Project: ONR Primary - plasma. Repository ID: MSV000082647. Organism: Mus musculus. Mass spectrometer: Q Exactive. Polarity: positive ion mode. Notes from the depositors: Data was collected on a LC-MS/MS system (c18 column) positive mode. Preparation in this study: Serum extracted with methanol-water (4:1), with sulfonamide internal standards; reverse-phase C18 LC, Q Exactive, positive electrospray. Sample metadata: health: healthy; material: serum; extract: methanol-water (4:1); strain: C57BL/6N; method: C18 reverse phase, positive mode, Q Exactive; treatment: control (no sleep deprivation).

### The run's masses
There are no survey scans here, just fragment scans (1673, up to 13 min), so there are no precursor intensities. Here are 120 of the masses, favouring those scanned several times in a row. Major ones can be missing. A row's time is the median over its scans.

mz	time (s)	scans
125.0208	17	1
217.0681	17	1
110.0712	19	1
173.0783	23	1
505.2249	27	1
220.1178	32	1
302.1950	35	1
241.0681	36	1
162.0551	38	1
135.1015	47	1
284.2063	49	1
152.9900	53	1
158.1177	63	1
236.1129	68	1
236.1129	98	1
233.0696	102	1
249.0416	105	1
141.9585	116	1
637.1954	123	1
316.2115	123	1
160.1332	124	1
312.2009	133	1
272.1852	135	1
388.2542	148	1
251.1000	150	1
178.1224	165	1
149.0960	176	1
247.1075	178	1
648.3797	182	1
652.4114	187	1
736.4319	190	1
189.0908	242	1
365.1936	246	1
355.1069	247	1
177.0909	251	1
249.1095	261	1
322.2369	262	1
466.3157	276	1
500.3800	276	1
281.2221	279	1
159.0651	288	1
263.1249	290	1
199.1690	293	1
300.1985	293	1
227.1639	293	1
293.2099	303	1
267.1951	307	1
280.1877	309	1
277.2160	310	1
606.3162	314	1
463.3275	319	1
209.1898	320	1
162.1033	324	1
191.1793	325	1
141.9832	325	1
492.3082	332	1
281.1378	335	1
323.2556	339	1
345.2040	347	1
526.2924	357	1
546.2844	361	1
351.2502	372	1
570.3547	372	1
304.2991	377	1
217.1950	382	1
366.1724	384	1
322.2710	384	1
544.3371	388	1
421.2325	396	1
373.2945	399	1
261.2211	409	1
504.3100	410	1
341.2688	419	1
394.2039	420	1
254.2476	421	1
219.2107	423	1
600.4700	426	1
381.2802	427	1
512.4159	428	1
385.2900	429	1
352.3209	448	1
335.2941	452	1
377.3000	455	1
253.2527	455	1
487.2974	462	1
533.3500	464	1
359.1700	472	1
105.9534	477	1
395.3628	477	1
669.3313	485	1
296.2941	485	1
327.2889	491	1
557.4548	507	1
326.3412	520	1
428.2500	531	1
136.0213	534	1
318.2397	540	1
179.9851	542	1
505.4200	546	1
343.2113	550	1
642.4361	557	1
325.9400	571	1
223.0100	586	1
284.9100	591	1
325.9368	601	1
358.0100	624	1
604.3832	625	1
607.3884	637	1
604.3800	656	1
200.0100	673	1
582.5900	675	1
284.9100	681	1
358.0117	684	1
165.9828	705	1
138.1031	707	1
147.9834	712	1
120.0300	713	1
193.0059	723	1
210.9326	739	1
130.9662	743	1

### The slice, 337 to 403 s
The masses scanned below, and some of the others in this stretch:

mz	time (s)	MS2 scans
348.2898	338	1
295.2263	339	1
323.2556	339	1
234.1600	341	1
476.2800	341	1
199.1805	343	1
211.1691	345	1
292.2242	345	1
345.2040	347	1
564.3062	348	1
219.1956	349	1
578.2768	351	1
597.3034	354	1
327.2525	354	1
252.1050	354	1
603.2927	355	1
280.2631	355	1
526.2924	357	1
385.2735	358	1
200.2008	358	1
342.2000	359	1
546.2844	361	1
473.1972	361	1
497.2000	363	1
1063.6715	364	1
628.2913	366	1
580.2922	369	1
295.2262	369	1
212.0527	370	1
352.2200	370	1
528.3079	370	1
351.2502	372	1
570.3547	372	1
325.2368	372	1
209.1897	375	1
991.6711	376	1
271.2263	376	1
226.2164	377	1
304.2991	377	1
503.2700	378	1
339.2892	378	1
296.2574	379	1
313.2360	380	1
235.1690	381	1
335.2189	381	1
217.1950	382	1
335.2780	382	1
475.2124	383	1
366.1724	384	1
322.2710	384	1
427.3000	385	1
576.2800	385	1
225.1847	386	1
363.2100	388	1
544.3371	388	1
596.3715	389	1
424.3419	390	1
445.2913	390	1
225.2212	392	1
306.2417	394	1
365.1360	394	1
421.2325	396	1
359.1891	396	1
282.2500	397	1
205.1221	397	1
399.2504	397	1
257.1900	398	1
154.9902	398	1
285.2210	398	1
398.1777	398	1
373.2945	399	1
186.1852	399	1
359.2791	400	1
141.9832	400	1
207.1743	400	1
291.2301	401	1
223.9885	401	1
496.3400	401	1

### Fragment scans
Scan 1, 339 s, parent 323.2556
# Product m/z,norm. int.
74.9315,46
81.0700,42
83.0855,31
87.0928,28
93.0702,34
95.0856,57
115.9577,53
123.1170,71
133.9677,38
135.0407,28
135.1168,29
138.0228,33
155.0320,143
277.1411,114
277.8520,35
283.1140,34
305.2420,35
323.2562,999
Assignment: Low-mass fragments fit 123.1170 C9H15+, 95.0856 C7H11+, 93.0702 C7H9+, 83.0855 C6H11+, 81.0700 C6H9+.

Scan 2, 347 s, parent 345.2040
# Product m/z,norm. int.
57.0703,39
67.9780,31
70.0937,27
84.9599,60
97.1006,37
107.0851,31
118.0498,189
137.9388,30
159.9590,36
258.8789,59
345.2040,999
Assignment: Low-mass fragments fit 118.0498 C4H8NO3+, 107.0851 C8H11+, 97.1006 C7H13+, 57.0703 C4H9+.

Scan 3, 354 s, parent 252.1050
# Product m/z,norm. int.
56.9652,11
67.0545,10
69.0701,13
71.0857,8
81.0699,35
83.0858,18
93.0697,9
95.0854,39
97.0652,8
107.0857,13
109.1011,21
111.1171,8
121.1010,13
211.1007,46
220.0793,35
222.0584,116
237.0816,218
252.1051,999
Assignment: Best ion formula, uncertain: C13H18NO2S+. Confidence 0.69.
Fragment ions: 252.1051 precursor; 237.0816 C12H15NO2S+•; 222.0584 C11H12NO2S+; 220.0793 C12H14NOS+; 121.1010 C9H13+; 109.1011 C8H13+; 107.0857 C8H11+; 95.0854 C7H11+; 93.0697 C7H9+; 83.0858 C6H11+; 81.0699 C6H9+; 69.0701 C5H9+; 67.0545 C5H7+

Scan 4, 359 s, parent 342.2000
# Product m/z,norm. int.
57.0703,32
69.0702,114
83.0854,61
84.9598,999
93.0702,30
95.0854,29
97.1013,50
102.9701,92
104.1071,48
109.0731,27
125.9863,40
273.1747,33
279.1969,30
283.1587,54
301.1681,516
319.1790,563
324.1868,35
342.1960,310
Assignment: Low-mass fragments fit 83.0854 C6H11+, 69.0702 C5H9+.

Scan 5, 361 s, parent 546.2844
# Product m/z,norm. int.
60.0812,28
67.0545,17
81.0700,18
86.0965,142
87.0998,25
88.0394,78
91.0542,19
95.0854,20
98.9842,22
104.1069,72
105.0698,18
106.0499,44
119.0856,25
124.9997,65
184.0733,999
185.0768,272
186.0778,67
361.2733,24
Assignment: Tentatively the lipid LPS 20:4 (C26H44NO9P, [M+H]+). Confidence 0.67.
Fragment ions: 184.0733 C5H15NO4P+; 124.9997 C2H6O4P+; 106.0499 C3H8NO3+; 104.1069 C5H14NO+; 88.0394 C3H6NO2+; 86.0965 C5H12N+

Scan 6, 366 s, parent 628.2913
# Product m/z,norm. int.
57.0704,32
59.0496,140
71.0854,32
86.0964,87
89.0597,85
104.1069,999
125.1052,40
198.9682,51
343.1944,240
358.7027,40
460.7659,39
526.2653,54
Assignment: Low-mass fragments fit 104.1069 C5H14NO+, 89.0597 C4H9O2+, 86.0964 C5H12N+, 59.0496 C3H7O+.

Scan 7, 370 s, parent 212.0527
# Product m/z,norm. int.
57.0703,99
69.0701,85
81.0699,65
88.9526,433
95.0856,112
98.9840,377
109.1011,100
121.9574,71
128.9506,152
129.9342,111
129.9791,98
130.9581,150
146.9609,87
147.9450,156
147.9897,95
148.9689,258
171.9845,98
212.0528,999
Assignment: Low-mass fragments fit 57.0703 C4H9+.

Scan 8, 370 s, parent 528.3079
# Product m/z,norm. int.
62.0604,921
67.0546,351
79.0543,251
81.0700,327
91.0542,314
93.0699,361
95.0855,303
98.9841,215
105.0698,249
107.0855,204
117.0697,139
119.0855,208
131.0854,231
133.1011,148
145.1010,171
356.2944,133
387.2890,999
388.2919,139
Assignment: [M+H]+ of LPE 22:5, C27H46NO7P (rule-based lipid annotation). Double-bond position and branching are not determined.
Fragment ions: 387.2890 C25H39O3+; 356.2944 C24H38NO+; 145.1010 C11H13+; 133.1011 C10H13+; 131.0854 C10H11+; 119.0855 C9H11+; 117.0697 C9H9+; 107.0855 C8H11+; 105.0698 C8H9+; 98.9841 H4O4P+; 95.0855 C7H11+; 93.0699 C7H9+; 91.0542 C7H7+; 81.0700 C6H9+; 79.0543 C6H7+; 67.0546 C5H7+; 62.0604 C2H8NO+

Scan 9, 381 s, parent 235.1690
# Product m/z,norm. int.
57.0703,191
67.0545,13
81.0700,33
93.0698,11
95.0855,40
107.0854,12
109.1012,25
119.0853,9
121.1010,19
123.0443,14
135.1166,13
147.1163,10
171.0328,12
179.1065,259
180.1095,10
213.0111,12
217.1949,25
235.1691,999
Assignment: [M+H]+ of C15H22O2, probably 3,5-Ditert-butyl-4-hydroxybenzaldehyde, CC(C)(C)c1cc(C=O)cc(C(C)(C)C)c1O. Confidence 0.84.
Candidates for C15H22O2 [M+H]+, with the chance of each: 3,5-Ditert-butyl-4-hydroxybenzaldehyde, CC(C)(C)c1cc(C=O)cc(C(C)(C)C)c1O: 84%; 3,5-Di-tert-butylsalicylaldehyde, CC(C)(C)c1cc(C=O)c(O)c(C(C)(C)C)c1: 6%; something else: 10%
Fragment ions: 235.1691 precursor; 179.1065 C11H15O2+ (piece *c1cc(C=O)cc(C(C)(C)C)c1O); 135.1166 C10H15+; 123.0443 C7H7O2+; 121.1010 C9H13+; 109.1012 C8H13+; 107.0854 C8H11+; 95.0855 C7H11+; 93.0698 C7H9+; 81.0700 C6H9+; 67.0545 C5H7+; 57.0703 C4H9+ (piece *C(C)(C)C)

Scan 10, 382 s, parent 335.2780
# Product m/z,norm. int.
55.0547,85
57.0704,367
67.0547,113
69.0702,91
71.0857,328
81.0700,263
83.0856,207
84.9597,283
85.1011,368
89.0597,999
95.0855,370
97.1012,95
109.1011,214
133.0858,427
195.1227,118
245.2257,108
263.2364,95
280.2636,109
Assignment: Likely formula C18H38O5 ([M+H]+, ion C18H39O5+). This scan alone may not settle the call. Confidence 0.85.
Candidates for C18H38O5 [M+H]+, with the chance of each: 2-[2-[2-(2-decoxyethoxy)ethoxy]ethoxy]ethanol, CCCCCCCCCCOCCOCCOCCOCCO: 18%; something else: 82%
Fragment ions: 263.2364 C18H31O+; 245.2257 C18H29+; 195.1227 C8H19O5+; 109.1011 C8H13+; 97.1012 C7H13+; 95.0855 C7H11+; 85.1011 C6H13+; 83.0856 C6H11+; 81.0700 C6H9+; 71.0857 C5H11+; 69.0702 C5H9+; 67.0547 C5H7+; 57.0704 C4H9+; 55.0547 C4H7+

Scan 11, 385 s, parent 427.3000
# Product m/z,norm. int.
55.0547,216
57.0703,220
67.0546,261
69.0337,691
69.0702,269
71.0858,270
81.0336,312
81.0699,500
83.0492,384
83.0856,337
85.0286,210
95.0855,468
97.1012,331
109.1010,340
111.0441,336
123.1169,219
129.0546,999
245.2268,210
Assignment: Low-mass fragments fit 129.0546 C6H9O3+, 123.1169 C9H15+, 111.0441 C6H7O2+, 109.1010 C8H13+, 97.1012 C7H13+, 95.0855 C7H11+, 85.0286 C4H5O2+, 83.0856 C6H11+, 83.0492 C5H7O+, 81.0699 C6H9+, 81.0336 C5H5O+, 71.0858 C5H11+, 69.0702 C5H9+, 69.0337 C4H5O+, 67.0546 C5H7+, 57.0703 C4H9+, 55.0547 C4H7+.

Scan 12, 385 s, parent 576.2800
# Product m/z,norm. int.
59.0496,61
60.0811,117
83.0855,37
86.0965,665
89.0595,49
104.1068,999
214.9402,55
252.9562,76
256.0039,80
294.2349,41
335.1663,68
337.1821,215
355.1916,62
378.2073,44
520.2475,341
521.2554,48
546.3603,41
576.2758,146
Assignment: Low-mass fragments fit 104.1068 C5H14NO+, 86.0965 C5H12N+, 60.0811 C3H10N+, 59.0496 C3H7O+.

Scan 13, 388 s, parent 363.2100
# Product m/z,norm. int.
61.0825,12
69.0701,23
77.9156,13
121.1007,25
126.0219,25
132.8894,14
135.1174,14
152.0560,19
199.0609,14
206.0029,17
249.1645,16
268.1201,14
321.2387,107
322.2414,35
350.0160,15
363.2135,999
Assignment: Low-mass fragments fit 135.1174 C10H15+, 121.1007 C9H13+, 69.0701 C5H9+.

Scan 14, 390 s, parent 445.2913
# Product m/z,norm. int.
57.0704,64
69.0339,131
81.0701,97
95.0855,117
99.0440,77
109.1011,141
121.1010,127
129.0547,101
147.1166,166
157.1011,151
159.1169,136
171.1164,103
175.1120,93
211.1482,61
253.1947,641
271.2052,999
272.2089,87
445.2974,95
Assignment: Formula candidates: C22H41N2O7+ 0.67. Top candidate: [M+H]+ of C22H40N2O7. If C22H41N2O7+: fragments: 271.2052 C19H27O+, 253.1947 C19H25+, 211.1482 C16H19+, 175.1120 C12H15O+, 171.1164 C13H15+, 159.1169 C12H15+, 157.1011 C12H13+, 147.1166 C11H15+, 129.0547 C6H9O3+, 121.1010 C9H13+, 109.1011 C8H13+, 99.0440 C5H7O2+, 95.0855 C7H11+, 81.0701 C6H9+, 69.0339 C4H5O+, 57.0704 C4H9+.

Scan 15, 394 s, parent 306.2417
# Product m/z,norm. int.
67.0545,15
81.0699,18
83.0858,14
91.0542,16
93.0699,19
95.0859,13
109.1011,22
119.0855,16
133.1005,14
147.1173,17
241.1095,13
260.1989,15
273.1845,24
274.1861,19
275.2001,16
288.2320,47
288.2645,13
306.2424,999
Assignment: Best ion formula, uncertain: C19H32NO2+. Confidence 0.80.
Fragment ions: 306.2424 precursor; 288.2320 C19H30NO+; 275.2001 C18H27O2+; 147.1173 C11H15+; 133.1005 C10H13+; 119.0855 C9H11+; 109.1011 C8H13+; 95.0859 C7H11+; 93.0699 C7H9+; 91.0542 C7H7+; 83.0858 C6H11+; 81.0699 C6H9+; 67.0545 C5H7+

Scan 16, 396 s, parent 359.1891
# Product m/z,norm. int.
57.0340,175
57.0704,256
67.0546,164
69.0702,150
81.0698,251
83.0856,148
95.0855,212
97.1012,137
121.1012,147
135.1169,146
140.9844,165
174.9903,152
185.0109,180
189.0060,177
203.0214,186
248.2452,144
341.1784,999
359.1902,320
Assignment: Mass differences fit H2O to 341.1784. Low-mass fragments fit 135.1169 C10H15+, 121.1012 C9H13+, 97.1012 C7H13+, 95.0855 C7H11+, 83.0856 C6H11+, 81.0698 C6H9+, 69.0702 C5H9+, 67.0546 C5H7+, 57.0704 C4H9+, 57.0340 C3H5O+.

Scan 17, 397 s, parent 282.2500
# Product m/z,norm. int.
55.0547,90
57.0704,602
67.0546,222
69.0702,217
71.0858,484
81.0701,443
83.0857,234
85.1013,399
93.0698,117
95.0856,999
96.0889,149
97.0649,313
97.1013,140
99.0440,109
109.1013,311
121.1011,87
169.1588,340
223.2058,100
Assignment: Low-mass fragments fit 85.1013 C6H13+, 81.0701 C6H9+, 71.0858 C5H11+, 69.0702 C5H9+, 67.0546 C5H7+, 57.0704 C4H9+, 55.0547 C4H7+.

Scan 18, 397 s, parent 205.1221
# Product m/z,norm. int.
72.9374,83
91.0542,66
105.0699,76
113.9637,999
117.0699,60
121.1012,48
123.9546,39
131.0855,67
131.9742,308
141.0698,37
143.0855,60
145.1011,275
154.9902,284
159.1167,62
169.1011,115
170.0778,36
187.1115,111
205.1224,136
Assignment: Ion formula C13H17O2+; adduct and structure open. Some main peaks are unassigned, so the spectrum may be mixed.

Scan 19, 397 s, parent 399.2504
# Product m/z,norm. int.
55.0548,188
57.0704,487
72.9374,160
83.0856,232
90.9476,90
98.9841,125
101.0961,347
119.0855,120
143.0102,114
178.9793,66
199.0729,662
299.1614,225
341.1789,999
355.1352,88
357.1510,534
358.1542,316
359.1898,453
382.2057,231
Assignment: Tentatively Tri(butoxyethyl)phosphate, CCCCOCCOP(=O)(OCCOCCCC)OCCOCCCC (C18H39O7P, [M+H]+).

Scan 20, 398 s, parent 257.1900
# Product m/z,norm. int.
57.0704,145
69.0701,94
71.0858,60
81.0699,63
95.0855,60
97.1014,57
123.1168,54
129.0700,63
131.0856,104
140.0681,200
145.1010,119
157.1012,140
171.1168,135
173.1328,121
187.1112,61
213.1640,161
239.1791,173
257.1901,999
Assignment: Ion formula C18H25O+; adduct and structure open. Confidence 0.99.
Fragment ions: 257.1901 precursor; 239.1791 C18H23+; 213.1640 C16H21+; 187.1112 C13H15O+; 173.1328 C13H17+; 171.1168 C13H15+; 157.1012 C12H13+; 145.1010 C11H13+; 131.0856 C10H11+; 129.0700 C10H9+; 123.1168 C9H15+; 97.1014 C7H13+; 95.0855 C7H11+; 81.0699 C6H9+; 71.0858 C5H11+; 69.0701 C5H9+; 57.0704 C4H9+

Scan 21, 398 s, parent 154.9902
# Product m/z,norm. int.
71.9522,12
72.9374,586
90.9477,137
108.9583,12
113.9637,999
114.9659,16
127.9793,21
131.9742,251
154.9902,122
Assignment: Likely inorganic or metal-containing ion. Confidence 0.80.

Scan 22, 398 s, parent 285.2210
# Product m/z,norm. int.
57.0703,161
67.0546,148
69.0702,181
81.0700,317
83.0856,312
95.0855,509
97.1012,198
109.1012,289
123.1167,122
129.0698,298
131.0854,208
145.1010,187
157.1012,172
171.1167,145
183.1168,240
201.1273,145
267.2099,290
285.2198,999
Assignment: Ion formula C20H29O+; adduct and structure open. This scan alone may not settle the call. Confidence 0.98.
Fragment ions: 285.2198 precursor; 267.2099 C20H27+; 201.1273 C14H17O+; 183.1168 C14H15+; 171.1167 C13H15+; 157.1012 C12H13+; 145.1010 C11H13+; 131.0854 C10H11+; 129.0698 C10H9+; 123.1167 C9H15+; 109.1012 C8H13+; 97.1012 C7H13+; 95.0855 C7H11+; 83.0856 C6H11+; 81.0700 C6H9+; 69.0702 C5H9+; 67.0546 C5H7+; 57.0703 C4H9+

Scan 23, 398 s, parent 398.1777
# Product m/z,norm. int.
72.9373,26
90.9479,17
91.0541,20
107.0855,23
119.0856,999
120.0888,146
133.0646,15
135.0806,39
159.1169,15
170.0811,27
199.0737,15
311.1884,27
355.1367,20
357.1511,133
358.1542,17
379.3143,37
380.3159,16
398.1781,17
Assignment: Formula candidates: C23H28NO3S+ 0.41. Low-mass fragments fit 119.0856 C9H11+.

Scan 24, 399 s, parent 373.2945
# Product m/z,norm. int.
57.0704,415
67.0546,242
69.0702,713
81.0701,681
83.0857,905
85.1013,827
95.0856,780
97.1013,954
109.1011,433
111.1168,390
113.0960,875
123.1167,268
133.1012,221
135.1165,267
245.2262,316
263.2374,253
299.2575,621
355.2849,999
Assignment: Likely the lipid MG 18:1;O (C21H40O5, [M+H]+). Confidence 0.88.
Fragment ions: 355.2849 C21H39O4+; 299.2575 C18H35O3+; 263.2374 C18H31O+; 245.2262 C18H29+; 135.1165 C10H15+; 133.1012 C10H13+; 123.1167 C9H15+; 113.0960 C7H13O+; 111.1168 C8H15+; 109.1011 C8H13+; 97.1013 C7H13+; 95.0856 C7H11+; 85.1013 C6H13+; 83.0857 C6H11+; 81.0701 C6H9+; 69.0702 C5H9+; 67.0546 C5H7+; 57.0704 C4H9+

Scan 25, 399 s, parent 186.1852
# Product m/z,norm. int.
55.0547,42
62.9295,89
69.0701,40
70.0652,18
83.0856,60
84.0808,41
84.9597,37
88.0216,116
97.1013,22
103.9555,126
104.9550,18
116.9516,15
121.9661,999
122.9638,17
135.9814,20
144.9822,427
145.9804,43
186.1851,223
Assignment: Best ion formula, uncertain: C11H24NO+. The call may need more than this one scan. Some main peaks are unassigned, so the spectrum may be mixed.

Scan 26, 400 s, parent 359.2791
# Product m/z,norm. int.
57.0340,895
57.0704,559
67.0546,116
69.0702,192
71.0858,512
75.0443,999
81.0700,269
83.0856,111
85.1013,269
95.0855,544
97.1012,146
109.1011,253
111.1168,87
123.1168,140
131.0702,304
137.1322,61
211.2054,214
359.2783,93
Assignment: Ion formula C20H39O5+; adduct and structure open. Confidence 0.98.
Candidates, with the chance of each: [3-(2,3-dihydroxypropoxy)-2-hydroxypropyl] tetradecanoate, CCCCCCCCCCCCCC(=O)OCC(O)COCC(O)CO as [M+H-H2O]+: 27%; CCCCCCCCCCCCCC(=O)OC(CO)COCC(O)CO as [M+H-H2O]+: 6%; 2,3-dihydroxypropyl 2-tetradecyloxirane-2-carboxylate, CCCCCCCCCCCCCCC1(C(=O)OCC(O)CO)CO1 as [M+H]+: 4%; something else: 63%
Fragment ions: 359.2783 precursor; 211.2054 C14H27O+; 137.1322 C10H17+; 131.0702 C6H11O3+; 123.1168 C9H15+; 111.1168 C8H15+; 109.1011 C8H13+; 97.1012 C7H13+; 95.0855 C7H11+; 85.1013 C6H13+; 83.0856 C6H11+; 81.0700 C6H9+; 75.0443 C3H7O2+; 71.0858 C5H11+; 69.0702 C5H9+; 67.0546 C5H7+; 57.0704 C4H9+; 57.0340 C3H5O+

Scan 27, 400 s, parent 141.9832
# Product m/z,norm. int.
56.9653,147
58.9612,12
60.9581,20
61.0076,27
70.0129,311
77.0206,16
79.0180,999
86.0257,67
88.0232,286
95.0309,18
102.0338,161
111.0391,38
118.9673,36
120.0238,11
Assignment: Low-mass fragments fit 79.0180 C5H3O+.

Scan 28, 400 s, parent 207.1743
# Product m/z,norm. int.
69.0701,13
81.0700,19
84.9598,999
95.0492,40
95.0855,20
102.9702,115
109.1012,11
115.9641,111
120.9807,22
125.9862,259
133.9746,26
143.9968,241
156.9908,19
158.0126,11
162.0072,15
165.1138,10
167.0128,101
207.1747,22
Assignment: Best ion formula, uncertain: C14H23O+. This scan alone may not settle the call. Some main peaks are unassigned, so the spectrum may be mixed.

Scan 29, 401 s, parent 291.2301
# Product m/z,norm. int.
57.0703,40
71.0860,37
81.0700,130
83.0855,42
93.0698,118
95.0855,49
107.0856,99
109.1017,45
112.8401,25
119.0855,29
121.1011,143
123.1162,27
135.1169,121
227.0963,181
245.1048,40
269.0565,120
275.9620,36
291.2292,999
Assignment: Best ion formula, uncertain: C17H32NaO2+. Confidence 0.54.
Fragment ions: 291.2292 precursor; 135.1169 C10H15+; 123.1162 C9H15+; 121.1011 C9H13+; 119.0855 C9H11+; 109.1017 C8H13+; 107.0856 C8H11+; 95.0855 C7H11+; 93.0698 C7H9+; 83.0855 C6H11+; 81.0700 C6H9+; 71.0860 C5H11+; 57.0703 C4H9+

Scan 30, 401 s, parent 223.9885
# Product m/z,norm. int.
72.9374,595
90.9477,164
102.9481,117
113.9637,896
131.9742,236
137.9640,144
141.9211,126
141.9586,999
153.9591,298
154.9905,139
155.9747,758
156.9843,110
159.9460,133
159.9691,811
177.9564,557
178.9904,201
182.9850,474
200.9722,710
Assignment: Likely inorganic or metal-containing ion. Confidence 0.80.

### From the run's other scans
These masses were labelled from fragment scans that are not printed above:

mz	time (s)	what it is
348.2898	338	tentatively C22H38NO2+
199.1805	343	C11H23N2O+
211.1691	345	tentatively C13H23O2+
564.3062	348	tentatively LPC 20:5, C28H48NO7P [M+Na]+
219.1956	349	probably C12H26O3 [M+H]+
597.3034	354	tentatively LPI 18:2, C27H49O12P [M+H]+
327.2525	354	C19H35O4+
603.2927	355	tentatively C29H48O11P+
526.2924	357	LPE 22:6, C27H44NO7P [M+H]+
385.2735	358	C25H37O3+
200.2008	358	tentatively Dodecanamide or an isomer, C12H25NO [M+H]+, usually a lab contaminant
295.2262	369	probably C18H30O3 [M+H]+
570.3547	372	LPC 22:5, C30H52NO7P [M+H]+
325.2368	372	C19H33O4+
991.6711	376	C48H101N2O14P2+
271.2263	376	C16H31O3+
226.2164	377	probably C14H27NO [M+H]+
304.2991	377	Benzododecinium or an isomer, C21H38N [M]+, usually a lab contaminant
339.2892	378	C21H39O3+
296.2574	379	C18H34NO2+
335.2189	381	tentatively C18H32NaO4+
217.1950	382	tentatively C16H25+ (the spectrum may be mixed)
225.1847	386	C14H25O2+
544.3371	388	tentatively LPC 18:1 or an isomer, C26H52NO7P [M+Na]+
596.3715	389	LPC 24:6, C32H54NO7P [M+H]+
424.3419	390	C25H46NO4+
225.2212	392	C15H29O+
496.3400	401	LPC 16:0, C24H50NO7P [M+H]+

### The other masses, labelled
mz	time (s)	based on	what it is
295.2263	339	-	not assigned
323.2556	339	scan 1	not assigned
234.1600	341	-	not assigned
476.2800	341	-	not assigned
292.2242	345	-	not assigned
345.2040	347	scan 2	not assigned
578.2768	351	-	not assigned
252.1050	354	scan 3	tentatively C13H18NO2S+
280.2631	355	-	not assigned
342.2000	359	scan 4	not assigned
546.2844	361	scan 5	tentatively LPS 20:4, C26H44NO9P [M+H]+
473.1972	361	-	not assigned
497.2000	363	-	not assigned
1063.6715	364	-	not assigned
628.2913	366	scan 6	not assigned
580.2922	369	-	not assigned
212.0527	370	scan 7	not assigned
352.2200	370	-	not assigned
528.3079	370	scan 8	LPE 22:5, C27H46NO7P [M+H]+
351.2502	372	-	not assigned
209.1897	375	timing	probably [M+H-NH3]+ of the molecule that gives 226.2164 (C14H27NO)
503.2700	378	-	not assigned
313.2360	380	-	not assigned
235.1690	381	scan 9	likely 3,5-Ditert-butyl-4-hydroxybenzaldehyde, C15H22O2 [M+H]+, usually a lab contaminant
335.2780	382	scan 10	probably C18H38O5 [M+H]+
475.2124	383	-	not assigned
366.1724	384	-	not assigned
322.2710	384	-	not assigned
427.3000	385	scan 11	not assigned
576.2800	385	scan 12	not assigned
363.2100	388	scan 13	not assigned
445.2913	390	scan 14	not assigned
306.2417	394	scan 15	tentatively C19H32NO2+
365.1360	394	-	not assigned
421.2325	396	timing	probably [M+Na]+ of the molecule that gives 399.2504 (tentatively Tri(butoxyethyl)phosphate), usually a lab contaminant
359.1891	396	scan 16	not assigned
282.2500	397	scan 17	not assigned
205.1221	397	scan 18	probably C13H17O2+ (the spectrum may be mixed)
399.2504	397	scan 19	tentatively Tri(butoxyethyl)phosphate, C18H39O7P [M+H]+, usually a lab contaminant
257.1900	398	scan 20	C18H25O+
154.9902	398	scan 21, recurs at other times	probably an inorganic or metal-containing ion (perhaps background, or a peak's tail)
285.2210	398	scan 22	probably C20H29O+
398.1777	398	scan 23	not assigned
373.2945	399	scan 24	likely MG 18:1;O, C21H40O5 [M+H]+
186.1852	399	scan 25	tentatively C11H24NO+ (the spectrum may be mixed)
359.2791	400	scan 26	C20H39O5+
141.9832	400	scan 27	not assigned
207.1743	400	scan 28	tentatively C14H23O+ (the spectrum may be mixed)
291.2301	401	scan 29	tentatively C17H32NaO2+
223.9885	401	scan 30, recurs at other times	probably an inorganic or metal-containing ion (perhaps background, or a peak's tail)

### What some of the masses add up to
- At 377 s, 2 masses probably come from one molecule, C14H27NO: 226.2164 [M+H]+ and 209.1897 [M+H-NH3]+.
- At 397 s, 2 masses probably come from one molecule, tentatively Tri(butoxyethyl)phosphate (C18H39O7P), usually a lab contaminant: 399.2504 [M+H]+ and 421.2325 [M+Na]+.